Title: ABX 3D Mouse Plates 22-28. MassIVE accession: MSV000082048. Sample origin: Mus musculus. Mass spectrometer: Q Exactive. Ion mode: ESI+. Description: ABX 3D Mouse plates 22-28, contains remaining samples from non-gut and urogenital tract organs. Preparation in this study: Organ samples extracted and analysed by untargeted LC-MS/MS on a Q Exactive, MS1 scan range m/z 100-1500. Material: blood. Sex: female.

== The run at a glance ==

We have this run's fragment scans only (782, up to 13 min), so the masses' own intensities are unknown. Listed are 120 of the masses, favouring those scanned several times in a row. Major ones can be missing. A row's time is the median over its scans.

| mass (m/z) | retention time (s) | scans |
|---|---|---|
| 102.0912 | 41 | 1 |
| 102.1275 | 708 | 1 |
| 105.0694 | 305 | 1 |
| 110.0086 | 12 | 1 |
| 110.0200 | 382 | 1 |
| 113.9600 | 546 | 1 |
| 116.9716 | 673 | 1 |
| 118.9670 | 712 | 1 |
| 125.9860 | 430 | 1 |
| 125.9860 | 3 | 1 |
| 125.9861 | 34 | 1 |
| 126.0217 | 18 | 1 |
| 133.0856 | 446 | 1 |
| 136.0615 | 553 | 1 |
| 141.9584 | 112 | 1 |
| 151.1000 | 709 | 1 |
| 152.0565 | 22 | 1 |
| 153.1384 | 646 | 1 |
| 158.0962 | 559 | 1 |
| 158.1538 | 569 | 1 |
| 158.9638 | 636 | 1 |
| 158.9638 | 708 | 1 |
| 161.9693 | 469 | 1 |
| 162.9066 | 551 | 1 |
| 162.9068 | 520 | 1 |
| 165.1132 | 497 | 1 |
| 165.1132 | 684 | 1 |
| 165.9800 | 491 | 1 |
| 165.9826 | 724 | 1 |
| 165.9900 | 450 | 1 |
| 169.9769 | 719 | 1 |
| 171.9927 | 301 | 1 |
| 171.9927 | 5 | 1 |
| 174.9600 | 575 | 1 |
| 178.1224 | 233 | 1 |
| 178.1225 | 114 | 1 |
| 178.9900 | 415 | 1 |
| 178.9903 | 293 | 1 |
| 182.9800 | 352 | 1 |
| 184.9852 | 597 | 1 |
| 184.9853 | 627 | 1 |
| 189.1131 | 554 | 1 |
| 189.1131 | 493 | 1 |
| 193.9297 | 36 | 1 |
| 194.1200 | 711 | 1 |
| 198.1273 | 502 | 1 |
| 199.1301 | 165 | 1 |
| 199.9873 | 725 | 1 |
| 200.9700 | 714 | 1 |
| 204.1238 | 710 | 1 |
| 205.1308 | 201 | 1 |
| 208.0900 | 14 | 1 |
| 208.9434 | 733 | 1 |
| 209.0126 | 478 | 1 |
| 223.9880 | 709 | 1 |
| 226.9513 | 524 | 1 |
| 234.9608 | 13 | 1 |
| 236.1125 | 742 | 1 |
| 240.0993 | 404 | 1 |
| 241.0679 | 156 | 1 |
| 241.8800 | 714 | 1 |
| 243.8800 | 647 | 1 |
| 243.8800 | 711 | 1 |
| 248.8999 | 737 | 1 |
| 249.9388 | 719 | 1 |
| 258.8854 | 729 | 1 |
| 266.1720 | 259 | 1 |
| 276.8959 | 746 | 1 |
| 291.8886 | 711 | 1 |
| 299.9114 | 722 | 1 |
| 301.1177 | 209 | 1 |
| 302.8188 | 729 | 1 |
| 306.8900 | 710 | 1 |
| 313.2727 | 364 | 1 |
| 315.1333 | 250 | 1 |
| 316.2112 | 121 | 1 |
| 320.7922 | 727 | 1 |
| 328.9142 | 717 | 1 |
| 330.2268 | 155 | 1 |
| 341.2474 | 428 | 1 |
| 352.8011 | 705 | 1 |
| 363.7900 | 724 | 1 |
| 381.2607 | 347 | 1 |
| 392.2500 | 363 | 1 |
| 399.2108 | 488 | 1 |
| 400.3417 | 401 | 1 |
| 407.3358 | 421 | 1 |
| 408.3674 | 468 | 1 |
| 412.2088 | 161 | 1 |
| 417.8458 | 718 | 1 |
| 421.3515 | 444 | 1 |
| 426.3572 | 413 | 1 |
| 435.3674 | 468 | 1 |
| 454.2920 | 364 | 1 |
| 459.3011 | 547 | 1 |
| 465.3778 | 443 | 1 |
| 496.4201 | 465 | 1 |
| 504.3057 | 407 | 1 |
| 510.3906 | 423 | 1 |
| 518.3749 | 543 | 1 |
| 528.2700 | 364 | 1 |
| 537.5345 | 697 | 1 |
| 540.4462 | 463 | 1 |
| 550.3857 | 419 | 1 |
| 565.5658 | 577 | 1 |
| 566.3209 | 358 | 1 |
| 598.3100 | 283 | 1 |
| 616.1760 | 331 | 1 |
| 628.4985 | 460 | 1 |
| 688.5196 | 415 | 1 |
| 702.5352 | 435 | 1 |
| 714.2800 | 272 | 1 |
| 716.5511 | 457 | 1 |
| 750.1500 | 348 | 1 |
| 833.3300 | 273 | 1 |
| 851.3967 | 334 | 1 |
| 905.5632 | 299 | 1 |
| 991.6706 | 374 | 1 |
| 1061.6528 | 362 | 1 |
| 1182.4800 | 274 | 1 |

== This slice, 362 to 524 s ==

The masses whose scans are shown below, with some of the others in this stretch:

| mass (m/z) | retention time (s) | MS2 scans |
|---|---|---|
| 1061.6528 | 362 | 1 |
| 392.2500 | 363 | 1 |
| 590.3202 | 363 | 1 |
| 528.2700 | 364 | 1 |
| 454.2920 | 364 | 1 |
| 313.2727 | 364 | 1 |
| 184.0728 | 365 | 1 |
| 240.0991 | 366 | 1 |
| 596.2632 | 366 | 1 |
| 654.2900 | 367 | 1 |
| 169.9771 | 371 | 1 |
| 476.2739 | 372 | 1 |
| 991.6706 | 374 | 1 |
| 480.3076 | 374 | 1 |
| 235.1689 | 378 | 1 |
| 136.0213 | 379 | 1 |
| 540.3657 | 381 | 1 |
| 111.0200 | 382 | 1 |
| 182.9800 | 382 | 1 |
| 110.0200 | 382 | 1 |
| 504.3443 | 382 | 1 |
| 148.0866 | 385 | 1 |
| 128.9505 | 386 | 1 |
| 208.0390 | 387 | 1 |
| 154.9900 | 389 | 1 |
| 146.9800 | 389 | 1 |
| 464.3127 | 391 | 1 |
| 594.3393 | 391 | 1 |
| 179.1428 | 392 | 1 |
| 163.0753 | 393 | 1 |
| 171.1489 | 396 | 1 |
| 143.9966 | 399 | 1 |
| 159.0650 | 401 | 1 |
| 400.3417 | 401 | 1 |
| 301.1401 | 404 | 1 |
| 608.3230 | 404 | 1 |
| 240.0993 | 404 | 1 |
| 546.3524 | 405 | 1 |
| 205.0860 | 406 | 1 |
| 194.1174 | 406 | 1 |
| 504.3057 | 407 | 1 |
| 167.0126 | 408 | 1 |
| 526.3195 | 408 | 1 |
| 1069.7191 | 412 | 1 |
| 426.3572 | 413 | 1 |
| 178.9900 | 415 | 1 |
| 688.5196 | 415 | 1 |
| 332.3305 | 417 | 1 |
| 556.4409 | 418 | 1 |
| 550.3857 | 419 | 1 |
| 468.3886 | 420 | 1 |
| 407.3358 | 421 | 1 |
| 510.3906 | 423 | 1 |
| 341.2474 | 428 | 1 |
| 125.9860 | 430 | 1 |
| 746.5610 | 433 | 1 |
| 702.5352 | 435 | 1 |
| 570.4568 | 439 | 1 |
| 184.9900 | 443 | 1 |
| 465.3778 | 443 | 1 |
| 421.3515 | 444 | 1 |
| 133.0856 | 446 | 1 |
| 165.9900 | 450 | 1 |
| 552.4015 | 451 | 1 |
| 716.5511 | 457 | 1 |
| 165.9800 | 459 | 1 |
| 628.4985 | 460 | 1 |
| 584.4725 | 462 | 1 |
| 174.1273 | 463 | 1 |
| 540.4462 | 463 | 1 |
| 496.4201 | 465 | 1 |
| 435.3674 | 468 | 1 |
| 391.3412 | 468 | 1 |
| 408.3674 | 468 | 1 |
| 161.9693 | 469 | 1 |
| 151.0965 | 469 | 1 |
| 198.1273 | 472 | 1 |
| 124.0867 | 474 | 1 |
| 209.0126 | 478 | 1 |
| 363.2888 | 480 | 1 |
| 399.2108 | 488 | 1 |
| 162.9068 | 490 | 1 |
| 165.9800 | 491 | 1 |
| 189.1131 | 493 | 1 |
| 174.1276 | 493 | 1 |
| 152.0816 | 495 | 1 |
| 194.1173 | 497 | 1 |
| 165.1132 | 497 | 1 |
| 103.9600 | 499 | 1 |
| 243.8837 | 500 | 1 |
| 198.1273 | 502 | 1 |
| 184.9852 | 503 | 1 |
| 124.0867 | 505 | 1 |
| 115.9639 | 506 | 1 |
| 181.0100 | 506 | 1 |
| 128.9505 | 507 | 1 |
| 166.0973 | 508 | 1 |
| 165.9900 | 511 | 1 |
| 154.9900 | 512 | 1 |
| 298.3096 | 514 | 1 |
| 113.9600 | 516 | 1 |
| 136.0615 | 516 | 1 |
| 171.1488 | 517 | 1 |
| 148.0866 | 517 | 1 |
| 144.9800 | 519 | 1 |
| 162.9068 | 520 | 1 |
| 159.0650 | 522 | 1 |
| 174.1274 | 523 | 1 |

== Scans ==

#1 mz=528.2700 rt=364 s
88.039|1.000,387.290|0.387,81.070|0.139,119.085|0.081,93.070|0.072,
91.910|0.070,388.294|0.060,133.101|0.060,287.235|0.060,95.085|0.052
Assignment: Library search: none. No confident formula. By mass alone: 133.101 C10H13+, 119.085 C9H11+, 95.085 C7H11+, 93.070 C7H9+, 88.039 C3H6NO2+, 81.070 C6H9+.

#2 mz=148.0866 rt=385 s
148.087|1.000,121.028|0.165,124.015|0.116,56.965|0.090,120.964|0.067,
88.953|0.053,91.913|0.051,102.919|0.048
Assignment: Best ion formula, uncertain: C8H10N3+. A better scan would help confirm this.

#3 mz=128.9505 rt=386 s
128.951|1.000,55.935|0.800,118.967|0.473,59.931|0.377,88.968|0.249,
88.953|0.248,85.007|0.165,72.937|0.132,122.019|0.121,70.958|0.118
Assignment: Reads as inorganic or metal-containing ion.

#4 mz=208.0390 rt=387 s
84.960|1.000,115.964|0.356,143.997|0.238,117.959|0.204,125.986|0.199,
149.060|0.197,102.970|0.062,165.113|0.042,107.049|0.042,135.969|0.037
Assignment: Likely calcium adduct ion: CaC7H10N3O2+.

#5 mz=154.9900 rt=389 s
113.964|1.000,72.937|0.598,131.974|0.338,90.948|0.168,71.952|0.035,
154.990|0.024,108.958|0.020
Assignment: Reads as inorganic or metal-containing ion.

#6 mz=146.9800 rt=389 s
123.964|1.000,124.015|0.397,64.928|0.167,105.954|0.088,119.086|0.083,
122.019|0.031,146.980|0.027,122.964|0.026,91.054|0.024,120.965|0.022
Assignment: Reads as inorganic or metal-containing ion. A better scan would help confirm this.

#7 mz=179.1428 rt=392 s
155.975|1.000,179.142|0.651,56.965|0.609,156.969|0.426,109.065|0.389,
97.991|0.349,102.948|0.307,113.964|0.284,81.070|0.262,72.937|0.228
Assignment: C12H19O+; most likely C12H18O as [M+H]+. No structure assigned. Much of the strong signal is not assigned to this ion.

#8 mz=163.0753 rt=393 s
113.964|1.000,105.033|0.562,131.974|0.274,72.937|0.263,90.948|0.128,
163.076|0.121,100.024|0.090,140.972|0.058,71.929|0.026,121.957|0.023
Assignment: Composition C10H11O2+; not identified further. Much of the strong signal is not assigned to this ion.

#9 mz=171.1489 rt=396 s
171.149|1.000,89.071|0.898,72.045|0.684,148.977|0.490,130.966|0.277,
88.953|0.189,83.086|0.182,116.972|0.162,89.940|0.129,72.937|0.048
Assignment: [M+H]+ of C9H18N2O; best candidate, uncertain: 3-Cyclohexyl-1,1-dimethylurea, CN(C)C(=O)NC1CCCCC1.
Ranked candidates for C9H18N2O [M+H]+: 3-Cyclohexyl-1,1-dimethylurea, CN(C)C(=O)NC1CCCCC1, p=58%; something else, p=42%
Peaks: 72.045 C3H6NO+; 83.086 C6H11+; 89.071 C3H9N2O+; 171.149 C9H19N2O+ (precursor)

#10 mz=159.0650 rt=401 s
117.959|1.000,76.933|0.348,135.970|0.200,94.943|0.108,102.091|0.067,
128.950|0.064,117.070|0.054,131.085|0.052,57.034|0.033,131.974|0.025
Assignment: Best ion formula, uncertain: C7H11O4+. A better scan would help confirm this. Much of the strong signal is not assigned to this ion.

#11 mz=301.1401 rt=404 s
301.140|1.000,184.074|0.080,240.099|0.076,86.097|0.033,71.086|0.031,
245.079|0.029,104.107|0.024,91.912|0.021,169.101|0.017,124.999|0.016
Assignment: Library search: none. No confident formula. Neutral losses: C4H8 to 245.079. By mass alone: 104.107 C5H14NO+, 86.097 C5H12N+, 71.086 C5H11+. Possible markers: 104.107 (choline).

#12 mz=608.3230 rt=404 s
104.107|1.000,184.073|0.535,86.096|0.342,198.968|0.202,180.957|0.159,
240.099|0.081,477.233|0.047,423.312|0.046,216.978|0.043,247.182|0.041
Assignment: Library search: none. No confident formula. By mass alone: 104.107 C5H14NO+, 86.096 C5H12N+. Possible markers: 104.107 (choline).

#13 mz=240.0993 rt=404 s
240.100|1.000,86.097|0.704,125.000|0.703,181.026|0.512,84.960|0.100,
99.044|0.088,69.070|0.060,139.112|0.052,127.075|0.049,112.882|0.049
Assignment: Tentatively C[N+](C)(C)CCOP(=O)(O)OCCC=O or a related isomer (C8H19NO5P, [M]+).
Peaks: 69.070 C5H9+; 86.097 C5H12N+; 99.044 C5H7O2+; 125.000 C2H6O4P+; 127.075 C7H11O2+; 181.026 C5H10O5P+; 240.100 C8H19NO5P+ (precursor)

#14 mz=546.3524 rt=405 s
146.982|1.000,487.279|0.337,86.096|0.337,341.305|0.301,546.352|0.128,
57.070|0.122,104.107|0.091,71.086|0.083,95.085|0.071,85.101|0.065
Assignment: C26H54NNaO7P+; most likely C26H54NO7P as [M+Na]+. No structure assigned. Class: Glycerophospholipids.
Peaks: 57.070 C4H9+; 71.086 C5H11+; 85.101 C6H13+; 86.096 C5H12N+; 95.085 C7H11+; 104.107 C5H14NO+; 146.982 C2H5NaO4P+; 341.305 C21H41O3+; 487.279 C23H45NaO7P+; 546.352 C26H54NNaO7P+ (precursor)

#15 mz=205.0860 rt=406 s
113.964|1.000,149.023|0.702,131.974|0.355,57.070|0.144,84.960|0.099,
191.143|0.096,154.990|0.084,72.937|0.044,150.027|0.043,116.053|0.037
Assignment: Composition C12H13O3+; not identified further. Much of the strong signal is not assigned to this ion.

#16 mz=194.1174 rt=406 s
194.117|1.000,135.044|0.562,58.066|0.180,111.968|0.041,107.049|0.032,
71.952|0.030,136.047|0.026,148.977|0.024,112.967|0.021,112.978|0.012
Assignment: [M]+ of C11H16NO2; best candidate, uncertain: (4-carboxyphenyl)methyl-trimethylazanium, C[N+](C)(C)Cc1ccc(C(=O)O)cc1.
Ranked candidates for C11H16NO2 [M]+: (4-carboxyphenyl)methyl-trimethylazanium, C[N+](C)(C)Cc1ccc(C(=O)O)cc1, p=57%; (3-carboxyphenyl)methyl-trimethylazanium, C[N+](C)(C)Cc1cccc(C(=O)O)c1, p=6%; something else, p=37%
Peaks: 58.066 C3H8N+; 107.049 C7H7O+; 135.044 C8H7O2+; 194.117 C11H16NO2+ (precursor)

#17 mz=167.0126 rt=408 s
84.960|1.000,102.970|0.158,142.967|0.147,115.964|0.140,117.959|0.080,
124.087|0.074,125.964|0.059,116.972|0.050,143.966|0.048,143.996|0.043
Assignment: Reads as inorganic or metal-containing ion.

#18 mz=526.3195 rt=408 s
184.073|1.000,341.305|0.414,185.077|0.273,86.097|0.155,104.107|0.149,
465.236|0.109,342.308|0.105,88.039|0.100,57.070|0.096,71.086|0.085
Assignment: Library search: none. No confident formula. By mass alone: 104.107 C5H14NO+, 88.039 C3H6NO2+, 86.097 C5H12N+, 71.086 C5H11+, 57.070 C4H9+.

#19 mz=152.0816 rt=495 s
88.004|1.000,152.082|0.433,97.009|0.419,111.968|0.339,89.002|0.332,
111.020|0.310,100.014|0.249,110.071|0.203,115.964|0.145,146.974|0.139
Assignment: Best ion formula, uncertain: C7H10N3O+. Much of the strong signal is not assigned to this ion.

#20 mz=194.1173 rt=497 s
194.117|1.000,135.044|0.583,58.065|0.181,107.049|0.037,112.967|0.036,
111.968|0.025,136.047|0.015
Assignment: [M]+ of C11H16NO2; best candidate, uncertain: (4-carboxyphenyl)methyl-trimethylazanium, C[N+](C)(C)Cc1ccc(C(=O)O)cc1.
Ranked candidates for C11H16NO2 [M]+: (4-carboxyphenyl)methyl-trimethylazanium, C[N+](C)(C)Cc1ccc(C(=O)O)cc1, p=58%; (3-carboxyphenyl)methyl-trimethylazanium, C[N+](C)(C)Cc1cccc(C(=O)O)c1, p=6%; something else, p=36%
Peaks: 58.065 C3H8N+; 107.049 C7H7O+; 135.044 C8H7O2+; 194.117 C11H16NO2+ (precursor)

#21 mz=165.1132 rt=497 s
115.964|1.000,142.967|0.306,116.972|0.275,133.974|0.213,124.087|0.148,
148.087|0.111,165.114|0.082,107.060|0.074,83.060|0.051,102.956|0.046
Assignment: Composition C8H13N4+; not identified further. A better scan would help confirm this. Much of the strong signal is not assigned to this ion.

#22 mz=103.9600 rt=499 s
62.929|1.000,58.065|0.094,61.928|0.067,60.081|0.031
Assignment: Reads as inorganic or metal-containing ion.

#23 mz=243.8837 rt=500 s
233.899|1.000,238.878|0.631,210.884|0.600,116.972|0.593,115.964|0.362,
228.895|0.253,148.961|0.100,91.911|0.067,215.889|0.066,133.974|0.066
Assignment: Reads as inorganic or metal-containing ion.

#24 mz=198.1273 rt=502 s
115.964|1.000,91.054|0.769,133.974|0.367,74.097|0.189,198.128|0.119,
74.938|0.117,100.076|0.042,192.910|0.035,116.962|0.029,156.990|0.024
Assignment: Composition C14H16N+; not identified further. Much of the strong signal is not assigned to this ion.

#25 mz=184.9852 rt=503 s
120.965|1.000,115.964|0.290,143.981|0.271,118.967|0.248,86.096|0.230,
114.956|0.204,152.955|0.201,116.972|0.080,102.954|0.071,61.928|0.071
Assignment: Reads as inorganic or metal-containing ion.

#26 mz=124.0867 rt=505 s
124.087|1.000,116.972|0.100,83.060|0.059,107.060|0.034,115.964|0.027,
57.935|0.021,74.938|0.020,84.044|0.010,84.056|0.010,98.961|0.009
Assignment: Composition C6H10N3+; not identified further.

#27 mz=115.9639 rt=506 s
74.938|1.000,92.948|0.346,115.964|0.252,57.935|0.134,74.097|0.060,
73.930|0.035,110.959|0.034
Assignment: Reads as inorganic or metal-containing ion.

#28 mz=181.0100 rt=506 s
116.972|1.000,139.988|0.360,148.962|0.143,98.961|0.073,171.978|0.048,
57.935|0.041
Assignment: Reads as inorganic or metal-containing ion.

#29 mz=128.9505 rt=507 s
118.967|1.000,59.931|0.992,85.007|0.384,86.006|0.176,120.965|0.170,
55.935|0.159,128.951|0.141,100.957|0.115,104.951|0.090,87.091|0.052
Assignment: Reads as inorganic or metal-containing ion.

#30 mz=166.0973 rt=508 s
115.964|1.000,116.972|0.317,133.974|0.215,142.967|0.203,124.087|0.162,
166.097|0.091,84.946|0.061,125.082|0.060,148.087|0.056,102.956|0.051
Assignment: Best ion formula, uncertain: C8H12N3O+. A better scan would help confirm this. Much of the strong signal is not assigned to this ion.

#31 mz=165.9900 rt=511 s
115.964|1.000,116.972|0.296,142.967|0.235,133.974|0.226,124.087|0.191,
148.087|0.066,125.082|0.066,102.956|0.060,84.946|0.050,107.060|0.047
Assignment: Reads as inorganic or metal-containing ion.

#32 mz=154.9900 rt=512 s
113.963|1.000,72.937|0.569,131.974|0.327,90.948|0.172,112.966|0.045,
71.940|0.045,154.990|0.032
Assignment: Reads as inorganic or metal-containing ion.

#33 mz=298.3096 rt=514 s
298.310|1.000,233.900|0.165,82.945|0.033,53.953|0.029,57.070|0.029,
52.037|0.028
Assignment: Best ion formula, uncertain: C19H40NO+.

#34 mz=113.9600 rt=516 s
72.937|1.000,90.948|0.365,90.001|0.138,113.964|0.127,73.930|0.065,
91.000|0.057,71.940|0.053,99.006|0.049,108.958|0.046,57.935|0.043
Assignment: Reads as inorganic or metal-containing ion.

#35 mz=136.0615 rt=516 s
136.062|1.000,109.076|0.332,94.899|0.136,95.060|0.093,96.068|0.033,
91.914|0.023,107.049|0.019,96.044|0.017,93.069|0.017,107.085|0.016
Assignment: Composition C5H6N5+; not identified further.

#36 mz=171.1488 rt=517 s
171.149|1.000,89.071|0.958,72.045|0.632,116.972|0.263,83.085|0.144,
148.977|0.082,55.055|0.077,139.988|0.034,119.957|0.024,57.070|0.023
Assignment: [M+H]+ of C9H18N2O; best candidate, uncertain: 3-Cyclohexyl-1,1-dimethylurea, CN(C)C(=O)NC1CCCCC1.
Ranked candidates for C9H18N2O [M+H]+: 3-Cyclohexyl-1,1-dimethylurea, CN(C)C(=O)NC1CCCCC1, p=58%; something else, p=42%
Peaks: 55.055 C4H7+; 72.045 C3H6NO+; 83.085 C6H11+; 89.071 C3H9N2O+; 171.149 C9H19N2O+ (precursor)

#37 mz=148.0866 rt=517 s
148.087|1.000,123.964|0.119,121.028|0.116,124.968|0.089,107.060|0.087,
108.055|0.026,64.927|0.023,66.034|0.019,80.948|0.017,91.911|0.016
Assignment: Best ion formula, uncertain: C8H10N3+.

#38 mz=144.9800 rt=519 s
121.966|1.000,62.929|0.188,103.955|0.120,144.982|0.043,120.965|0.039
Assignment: Reads as inorganic or metal-containing ion.

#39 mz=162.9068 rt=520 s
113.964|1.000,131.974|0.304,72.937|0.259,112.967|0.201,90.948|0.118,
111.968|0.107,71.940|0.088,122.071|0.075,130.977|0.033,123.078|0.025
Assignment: Reads as inorganic or metal-containing ion.

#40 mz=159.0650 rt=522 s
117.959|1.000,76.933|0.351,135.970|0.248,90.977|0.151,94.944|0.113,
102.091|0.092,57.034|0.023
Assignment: Reads as inorganic or metal-containing ion.

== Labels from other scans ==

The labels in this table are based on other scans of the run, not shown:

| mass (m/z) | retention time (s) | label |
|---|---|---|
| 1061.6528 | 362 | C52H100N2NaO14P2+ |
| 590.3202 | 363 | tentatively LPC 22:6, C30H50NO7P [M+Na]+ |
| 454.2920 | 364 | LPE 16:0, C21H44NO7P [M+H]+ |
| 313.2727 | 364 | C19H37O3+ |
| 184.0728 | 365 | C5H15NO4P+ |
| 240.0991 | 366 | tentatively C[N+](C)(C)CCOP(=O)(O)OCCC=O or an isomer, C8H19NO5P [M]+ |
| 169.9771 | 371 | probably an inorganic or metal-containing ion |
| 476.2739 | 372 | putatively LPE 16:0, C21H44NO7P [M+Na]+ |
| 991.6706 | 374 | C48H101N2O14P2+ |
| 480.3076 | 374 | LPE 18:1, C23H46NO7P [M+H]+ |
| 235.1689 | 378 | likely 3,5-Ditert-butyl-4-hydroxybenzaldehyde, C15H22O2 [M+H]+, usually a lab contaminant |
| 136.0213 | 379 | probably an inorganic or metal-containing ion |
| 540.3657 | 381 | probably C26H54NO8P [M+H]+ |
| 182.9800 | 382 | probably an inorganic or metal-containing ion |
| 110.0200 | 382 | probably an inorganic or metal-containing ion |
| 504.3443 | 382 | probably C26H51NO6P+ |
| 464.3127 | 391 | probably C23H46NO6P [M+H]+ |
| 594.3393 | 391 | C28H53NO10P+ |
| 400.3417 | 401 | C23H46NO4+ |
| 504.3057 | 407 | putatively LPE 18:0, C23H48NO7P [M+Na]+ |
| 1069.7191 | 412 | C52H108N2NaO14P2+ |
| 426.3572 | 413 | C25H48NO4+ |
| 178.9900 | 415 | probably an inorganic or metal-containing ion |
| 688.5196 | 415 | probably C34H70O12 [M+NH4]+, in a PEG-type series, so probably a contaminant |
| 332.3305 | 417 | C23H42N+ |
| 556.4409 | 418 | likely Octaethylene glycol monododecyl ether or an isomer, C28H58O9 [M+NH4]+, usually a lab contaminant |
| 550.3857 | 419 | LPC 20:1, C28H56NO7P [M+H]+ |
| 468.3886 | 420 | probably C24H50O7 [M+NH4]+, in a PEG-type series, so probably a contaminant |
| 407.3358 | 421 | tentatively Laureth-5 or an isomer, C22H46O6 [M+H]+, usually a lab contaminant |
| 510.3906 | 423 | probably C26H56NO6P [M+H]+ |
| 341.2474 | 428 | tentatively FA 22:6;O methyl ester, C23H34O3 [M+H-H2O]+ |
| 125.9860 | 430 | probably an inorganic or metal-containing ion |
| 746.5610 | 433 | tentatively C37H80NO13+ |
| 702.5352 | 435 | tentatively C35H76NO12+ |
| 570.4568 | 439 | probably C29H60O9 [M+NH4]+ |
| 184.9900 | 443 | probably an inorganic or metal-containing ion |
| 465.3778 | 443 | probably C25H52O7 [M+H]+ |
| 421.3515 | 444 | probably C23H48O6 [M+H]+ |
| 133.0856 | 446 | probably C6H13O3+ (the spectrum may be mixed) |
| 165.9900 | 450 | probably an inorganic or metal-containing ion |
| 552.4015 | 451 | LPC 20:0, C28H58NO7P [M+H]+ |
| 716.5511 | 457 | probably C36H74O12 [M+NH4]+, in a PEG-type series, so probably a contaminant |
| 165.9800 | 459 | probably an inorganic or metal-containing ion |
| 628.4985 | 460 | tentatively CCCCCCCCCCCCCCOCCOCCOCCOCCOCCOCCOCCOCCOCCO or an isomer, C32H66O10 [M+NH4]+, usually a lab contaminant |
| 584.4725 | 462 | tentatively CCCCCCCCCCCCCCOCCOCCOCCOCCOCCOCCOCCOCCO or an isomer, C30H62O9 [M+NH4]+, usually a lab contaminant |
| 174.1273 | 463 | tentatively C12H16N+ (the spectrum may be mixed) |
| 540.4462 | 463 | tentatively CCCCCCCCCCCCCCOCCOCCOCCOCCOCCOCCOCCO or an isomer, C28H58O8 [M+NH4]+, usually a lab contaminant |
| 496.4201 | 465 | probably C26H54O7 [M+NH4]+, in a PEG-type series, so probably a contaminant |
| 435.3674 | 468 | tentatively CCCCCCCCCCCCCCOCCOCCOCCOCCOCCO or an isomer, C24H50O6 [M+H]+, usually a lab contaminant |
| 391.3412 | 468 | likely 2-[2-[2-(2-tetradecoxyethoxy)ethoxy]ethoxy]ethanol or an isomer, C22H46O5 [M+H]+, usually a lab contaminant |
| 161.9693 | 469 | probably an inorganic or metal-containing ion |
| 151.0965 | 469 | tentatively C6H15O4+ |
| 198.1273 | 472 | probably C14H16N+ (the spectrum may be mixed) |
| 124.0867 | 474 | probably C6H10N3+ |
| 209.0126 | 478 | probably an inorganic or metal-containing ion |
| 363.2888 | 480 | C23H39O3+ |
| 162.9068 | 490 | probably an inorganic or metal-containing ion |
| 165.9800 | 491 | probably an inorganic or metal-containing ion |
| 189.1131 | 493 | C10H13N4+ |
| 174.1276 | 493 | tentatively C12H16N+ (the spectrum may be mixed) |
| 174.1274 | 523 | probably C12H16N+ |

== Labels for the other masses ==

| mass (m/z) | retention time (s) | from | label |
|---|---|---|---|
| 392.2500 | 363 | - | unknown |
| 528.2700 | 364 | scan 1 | unknown |
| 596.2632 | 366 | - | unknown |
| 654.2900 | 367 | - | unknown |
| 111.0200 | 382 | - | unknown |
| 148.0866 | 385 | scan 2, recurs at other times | tentatively C8H10N3+ (perhaps background, or a peak's tail) |
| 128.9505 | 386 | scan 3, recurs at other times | probably an inorganic or metal-containing ion (perhaps background, or a peak's tail) |
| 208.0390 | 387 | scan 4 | probably a calcium adduct ion |
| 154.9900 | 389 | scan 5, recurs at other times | probably an inorganic or metal-containing ion (perhaps background, or a peak's tail) |
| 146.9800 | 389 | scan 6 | probably an inorganic or metal-containing ion |
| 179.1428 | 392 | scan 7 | probably C12H18O [M+H]+ (the spectrum may be mixed) |
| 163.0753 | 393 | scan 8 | probably C10H11O2+ (the spectrum may be mixed) |
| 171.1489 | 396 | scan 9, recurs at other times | tentatively 3-Cyclohexyl-1,1-dimethylurea, C9H18N2O [M+H]+ (perhaps background, or a peak's tail) |
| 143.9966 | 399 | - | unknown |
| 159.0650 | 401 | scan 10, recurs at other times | tentatively C7H11O4+ (the spectrum may be mixed) (perhaps background, or a peak's tail) |
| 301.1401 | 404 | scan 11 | unknown |
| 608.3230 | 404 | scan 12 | unknown |
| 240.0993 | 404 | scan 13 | tentatively C[N+](C)(C)CCOP(=O)(O)OCCC=O or an isomer, C8H19NO5P [M]+ |
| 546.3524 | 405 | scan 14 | probably C26H54NO7P [M+Na]+ |
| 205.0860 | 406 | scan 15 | probably C12H13O3+ (the spectrum may be mixed) |
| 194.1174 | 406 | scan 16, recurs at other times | tentatively (4-carboxyphenyl)methyl-trimethylazanium, C11H16NO2 [M]+, usually a lab contaminant (perhaps background, or a peak's tail) |
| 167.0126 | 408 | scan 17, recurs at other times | probably an inorganic or metal-containing ion (perhaps background, or a peak's tail) |
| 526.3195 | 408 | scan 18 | unknown |
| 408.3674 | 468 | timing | probably [M+NH4]+ of the molecule that gives 391.3412 (C22H46O5), usually a lab contaminant |
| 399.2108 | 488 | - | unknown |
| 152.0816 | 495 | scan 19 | tentatively C7H10N3O+ (the spectrum may be mixed) |
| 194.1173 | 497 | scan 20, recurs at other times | tentatively (4-carboxyphenyl)methyl-trimethylazanium, C11H16NO2 [M]+, usually a lab contaminant (perhaps background, or a peak's tail) |
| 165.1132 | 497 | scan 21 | probably C8H13N4+ (the spectrum may be mixed) |
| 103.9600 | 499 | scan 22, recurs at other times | probably an inorganic or metal-containing ion (perhaps background, or a peak's tail) |
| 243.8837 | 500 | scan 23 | probably an inorganic or metal-containing ion |
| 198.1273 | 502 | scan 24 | probably C14H16N+ (the spectrum may be mixed) |
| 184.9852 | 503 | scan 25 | probably an inorganic or metal-containing ion |
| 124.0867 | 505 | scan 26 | probably C6H10N3+ |
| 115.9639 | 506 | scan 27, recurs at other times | probably an inorganic or metal-containing ion (perhaps background, or a peak's tail) |
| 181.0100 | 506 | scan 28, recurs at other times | probably an inorganic or metal-containing ion (perhaps background, or a peak's tail) |
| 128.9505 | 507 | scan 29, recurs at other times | probably an inorganic or metal-containing ion (perhaps background, or a peak's tail) |
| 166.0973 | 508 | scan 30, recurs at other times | tentatively C8H12N3O+ (the spectrum may be mixed) (perhaps background, or a peak's tail) |
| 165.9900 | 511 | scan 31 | probably an inorganic or metal-containing ion |
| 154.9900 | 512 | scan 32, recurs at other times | probably an inorganic or metal-containing ion (perhaps background, or a peak's tail) |
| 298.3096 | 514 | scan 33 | tentatively C19H40NO+ |
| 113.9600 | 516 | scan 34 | probably an inorganic or metal-containing ion |
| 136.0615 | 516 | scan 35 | probably C5H6N5+ |
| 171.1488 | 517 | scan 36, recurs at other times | tentatively 3-Cyclohexyl-1,1-dimethylurea, C9H18N2O [M+H]+ (perhaps background, or a peak's tail) |
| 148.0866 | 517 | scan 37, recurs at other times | tentatively C8H10N3+ (perhaps background, or a peak's tail) |
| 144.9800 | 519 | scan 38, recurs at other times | probably an inorganic or metal-containing ion (perhaps background, or a peak's tail) |
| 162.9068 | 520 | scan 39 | probably an inorganic or metal-containing ion |
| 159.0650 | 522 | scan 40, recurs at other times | probably an inorganic or metal-containing ion (perhaps background, or a peak's tail) |

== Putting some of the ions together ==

- At 468 s, 2 masses probably come from one molecule, likely 2-[2-[2-(2-tetradecoxyethoxy)ethoxy]ethoxy]ethanol or an isomer (C22H46O5), usually a lab contaminant: 391.3412 [M+H]+ and 408.3674 [M+NH4]+.